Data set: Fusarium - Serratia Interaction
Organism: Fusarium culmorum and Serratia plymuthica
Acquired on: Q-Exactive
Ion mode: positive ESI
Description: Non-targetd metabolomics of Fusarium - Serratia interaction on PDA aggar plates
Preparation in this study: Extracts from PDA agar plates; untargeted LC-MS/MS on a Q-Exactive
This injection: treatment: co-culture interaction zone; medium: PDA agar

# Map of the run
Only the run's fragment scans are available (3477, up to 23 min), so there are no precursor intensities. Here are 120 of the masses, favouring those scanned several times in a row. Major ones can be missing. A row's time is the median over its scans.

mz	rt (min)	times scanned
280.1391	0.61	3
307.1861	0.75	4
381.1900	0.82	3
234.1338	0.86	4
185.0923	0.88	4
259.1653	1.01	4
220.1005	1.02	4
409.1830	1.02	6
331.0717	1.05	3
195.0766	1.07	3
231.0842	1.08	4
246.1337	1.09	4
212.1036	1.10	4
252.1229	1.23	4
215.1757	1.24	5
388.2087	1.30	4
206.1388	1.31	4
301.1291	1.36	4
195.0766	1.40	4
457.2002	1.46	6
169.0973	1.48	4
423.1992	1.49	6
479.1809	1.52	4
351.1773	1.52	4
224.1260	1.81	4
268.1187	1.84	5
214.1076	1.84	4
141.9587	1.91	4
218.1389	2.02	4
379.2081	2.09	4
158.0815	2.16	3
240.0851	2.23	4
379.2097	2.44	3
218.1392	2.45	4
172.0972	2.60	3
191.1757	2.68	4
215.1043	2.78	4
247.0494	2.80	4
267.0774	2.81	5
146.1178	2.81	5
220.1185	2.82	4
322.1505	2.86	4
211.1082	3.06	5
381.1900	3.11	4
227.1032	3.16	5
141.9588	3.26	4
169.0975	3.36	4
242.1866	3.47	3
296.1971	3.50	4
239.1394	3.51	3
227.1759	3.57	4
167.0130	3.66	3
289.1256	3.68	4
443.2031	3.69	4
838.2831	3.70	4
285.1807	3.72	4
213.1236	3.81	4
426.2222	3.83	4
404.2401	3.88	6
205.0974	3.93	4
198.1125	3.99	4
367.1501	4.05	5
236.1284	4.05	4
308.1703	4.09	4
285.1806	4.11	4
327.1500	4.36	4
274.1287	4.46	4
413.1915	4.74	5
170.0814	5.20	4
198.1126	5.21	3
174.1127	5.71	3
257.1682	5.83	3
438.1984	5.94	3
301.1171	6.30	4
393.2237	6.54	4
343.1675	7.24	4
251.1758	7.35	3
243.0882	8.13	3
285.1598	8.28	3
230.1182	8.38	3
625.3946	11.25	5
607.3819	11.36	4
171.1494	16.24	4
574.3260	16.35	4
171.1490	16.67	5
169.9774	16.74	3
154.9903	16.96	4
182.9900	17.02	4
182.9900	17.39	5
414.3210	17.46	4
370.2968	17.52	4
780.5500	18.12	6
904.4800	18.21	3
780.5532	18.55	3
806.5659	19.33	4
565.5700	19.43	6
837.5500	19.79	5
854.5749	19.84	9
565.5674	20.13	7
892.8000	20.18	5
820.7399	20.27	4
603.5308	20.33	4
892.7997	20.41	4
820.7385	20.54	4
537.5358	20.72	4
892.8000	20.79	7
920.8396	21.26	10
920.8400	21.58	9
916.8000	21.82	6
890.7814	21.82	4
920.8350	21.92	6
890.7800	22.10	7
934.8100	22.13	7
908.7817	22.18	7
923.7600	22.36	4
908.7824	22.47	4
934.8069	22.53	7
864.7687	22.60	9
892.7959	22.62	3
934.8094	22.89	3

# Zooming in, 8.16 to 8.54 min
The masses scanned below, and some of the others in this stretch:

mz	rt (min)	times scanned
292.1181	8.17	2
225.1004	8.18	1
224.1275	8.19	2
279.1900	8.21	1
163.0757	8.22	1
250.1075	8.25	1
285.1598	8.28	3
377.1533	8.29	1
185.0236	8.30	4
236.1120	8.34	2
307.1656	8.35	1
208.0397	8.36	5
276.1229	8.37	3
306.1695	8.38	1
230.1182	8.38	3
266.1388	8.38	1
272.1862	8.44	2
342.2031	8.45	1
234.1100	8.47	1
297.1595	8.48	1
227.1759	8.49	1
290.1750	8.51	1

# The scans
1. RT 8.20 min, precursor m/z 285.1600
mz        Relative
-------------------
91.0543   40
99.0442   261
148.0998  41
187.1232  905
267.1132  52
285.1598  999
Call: C17H21N2O2+; most likely C17H20N2O2 as [M+H]+. No structure assigned.

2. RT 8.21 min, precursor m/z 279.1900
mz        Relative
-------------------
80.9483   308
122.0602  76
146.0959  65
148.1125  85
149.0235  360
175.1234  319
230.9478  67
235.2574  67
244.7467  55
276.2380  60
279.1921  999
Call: Low-mass fragments fit 148.1125 C10H14N+, 146.0959 C10H12N+. No confident formula. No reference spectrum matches.

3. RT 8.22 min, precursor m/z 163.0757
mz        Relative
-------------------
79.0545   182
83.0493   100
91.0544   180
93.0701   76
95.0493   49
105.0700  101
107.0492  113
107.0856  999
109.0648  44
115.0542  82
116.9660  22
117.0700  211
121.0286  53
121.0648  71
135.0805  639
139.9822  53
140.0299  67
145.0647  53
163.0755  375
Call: The ion is C10H11O2+.

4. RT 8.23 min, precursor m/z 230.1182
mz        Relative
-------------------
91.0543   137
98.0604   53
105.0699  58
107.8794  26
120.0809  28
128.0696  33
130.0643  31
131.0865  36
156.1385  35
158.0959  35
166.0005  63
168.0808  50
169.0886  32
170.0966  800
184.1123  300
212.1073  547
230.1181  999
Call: The ion is C14H16NO2+.

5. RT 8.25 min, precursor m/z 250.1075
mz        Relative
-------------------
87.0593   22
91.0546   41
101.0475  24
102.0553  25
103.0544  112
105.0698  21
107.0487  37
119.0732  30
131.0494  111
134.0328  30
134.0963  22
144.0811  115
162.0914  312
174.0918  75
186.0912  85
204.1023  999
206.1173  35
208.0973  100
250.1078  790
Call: The ion is C13H16NO4+.

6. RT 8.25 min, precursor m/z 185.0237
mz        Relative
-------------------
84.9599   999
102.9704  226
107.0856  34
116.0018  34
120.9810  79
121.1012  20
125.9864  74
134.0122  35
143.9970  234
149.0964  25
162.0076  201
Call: Probably not a sample metabolite as such: calcium adduct ion, CaC5H9N2O3+.

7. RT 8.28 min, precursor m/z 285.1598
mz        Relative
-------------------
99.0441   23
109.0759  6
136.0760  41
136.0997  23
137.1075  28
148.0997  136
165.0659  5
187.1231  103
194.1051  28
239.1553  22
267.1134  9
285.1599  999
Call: C17H21N2O2+; most likely C17H20N2O2 as [M+H]+. No structure assigned.

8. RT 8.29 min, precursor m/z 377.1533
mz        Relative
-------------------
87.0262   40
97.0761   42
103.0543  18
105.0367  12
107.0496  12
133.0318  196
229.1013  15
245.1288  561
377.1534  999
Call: Low-mass fragments fit 97.0761 C5H9N2+. Formula candidates: C19H25N2O4S+ 0.70. If right, neutral C19H24N2O4S, [M+H]+. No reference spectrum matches.

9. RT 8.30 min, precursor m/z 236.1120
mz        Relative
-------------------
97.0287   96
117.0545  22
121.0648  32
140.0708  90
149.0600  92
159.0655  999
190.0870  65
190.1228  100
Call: Ion formula probably C9H18NO6+. This scan alone may not settle the call.
Candidates for C9H14O6 [M+NH4]+, with the chance of each:
- triacetin, CC(=O)OCC(COC(C)=O)OC(C)=O: 0.34
- something else: 0.66

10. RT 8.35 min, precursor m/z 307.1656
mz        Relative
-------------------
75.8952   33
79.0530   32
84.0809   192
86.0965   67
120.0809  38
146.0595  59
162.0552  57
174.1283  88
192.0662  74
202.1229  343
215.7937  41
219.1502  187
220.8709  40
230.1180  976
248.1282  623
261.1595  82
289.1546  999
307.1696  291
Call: C16H23N2O4+; most likely C16H22N2O4 as [M+H]+. No structure assigned.

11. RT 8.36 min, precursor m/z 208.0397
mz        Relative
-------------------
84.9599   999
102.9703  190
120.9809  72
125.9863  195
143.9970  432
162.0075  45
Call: Probably not a sample metabolite as such: calcium adduct ion, CaC7H10N3O2+.

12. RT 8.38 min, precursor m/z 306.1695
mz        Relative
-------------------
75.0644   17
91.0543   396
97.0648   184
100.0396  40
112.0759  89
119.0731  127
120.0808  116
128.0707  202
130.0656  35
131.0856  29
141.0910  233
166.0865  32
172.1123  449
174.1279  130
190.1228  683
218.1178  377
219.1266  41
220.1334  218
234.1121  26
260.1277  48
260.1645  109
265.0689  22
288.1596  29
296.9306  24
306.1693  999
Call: The ion is C17H24NO4+.

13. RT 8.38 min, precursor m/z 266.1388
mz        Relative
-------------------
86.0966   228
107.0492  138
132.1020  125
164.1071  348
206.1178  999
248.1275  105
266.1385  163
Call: The ion is C14H20NO4+.

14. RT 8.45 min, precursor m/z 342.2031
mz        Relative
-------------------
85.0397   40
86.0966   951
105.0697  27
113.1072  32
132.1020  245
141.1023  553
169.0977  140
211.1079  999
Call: Ion formula probably C16H28N3O5+.

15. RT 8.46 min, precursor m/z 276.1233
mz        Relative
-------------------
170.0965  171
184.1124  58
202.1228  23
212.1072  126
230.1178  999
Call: The ion is C15H18NO4+.

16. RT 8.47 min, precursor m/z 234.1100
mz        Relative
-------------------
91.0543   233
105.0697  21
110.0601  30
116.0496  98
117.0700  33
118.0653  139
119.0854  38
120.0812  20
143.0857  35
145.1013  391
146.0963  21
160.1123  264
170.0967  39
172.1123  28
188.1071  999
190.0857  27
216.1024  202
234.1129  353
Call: C13H16NO3+; most likely C13H15NO3 as [M+H]+. No structure assigned.

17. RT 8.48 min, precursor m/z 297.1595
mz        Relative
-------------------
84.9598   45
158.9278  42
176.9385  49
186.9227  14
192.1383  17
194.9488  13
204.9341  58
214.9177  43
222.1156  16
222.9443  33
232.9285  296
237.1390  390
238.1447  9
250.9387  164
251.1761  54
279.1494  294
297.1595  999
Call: Mass differences fit H2O to 279.1494, C2H4O2 to 237.1390. Ion formula probably C18H21N2O2+.

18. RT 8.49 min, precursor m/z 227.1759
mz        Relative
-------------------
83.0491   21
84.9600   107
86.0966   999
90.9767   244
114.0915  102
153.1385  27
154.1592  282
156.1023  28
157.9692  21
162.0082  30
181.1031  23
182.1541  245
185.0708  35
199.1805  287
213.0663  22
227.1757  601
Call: Mass differences fit CO to 199.1805, CH3NO to 182.1541. C12H23N2O2+; most likely C12H22N2O2 as [M+H]+. No structure assigned.
Candidates for C12H22N2O2 [M+H]+, with the chance of each:
- Cyclo(L-leucyl-leucyl), CC(C)CC1NC(=O)C(CC(C)C)NC1=O: 0.44
- Cyclo-(Leu-Ile), CCC(C)C1N=C(O)C(CC(C)C)N=C1O: 0.10
- cyclo(L-isoleucyl-isoleucyl), CCC(C)C1NC(=O)C(C(C)CC)NC1=O: 0.06
- something else: 0.40

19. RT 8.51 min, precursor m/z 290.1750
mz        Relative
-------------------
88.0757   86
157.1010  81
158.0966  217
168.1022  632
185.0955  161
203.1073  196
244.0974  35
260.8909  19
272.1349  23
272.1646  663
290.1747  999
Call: The ion is C17H24NO3+.

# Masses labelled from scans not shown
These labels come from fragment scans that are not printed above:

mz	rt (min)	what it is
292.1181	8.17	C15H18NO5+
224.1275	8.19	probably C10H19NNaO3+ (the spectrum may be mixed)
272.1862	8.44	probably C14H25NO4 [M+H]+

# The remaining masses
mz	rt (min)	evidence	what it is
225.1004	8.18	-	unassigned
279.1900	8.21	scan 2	unassigned
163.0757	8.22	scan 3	C10H11O2+
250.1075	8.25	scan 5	C13H16NO4+
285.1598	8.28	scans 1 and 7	probably C17H20N2O2 [M+H]+
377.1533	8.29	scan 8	unassigned
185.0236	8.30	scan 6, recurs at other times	probably a calcium adduct ion (perhaps background, or a peak's tail)
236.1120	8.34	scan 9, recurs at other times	tentatively C9H18NO6+ (perhaps background, or a peak's tail)
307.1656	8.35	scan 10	probably C16H22N2O4 [M+H]+
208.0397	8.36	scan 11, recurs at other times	probably a calcium adduct ion (perhaps background, or a peak's tail)
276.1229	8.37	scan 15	C15H18NO4+
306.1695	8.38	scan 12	C17H24NO4+
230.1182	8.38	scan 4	C14H16NO2+
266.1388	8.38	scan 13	C14H20NO4+
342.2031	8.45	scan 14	tentatively C16H28N3O5+
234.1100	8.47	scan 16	probably C13H15NO3 [M+H]+
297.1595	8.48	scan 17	tentatively C18H21N2O2+
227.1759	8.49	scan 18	probably C12H22N2O2 [M+H]+
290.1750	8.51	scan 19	C17H24NO3+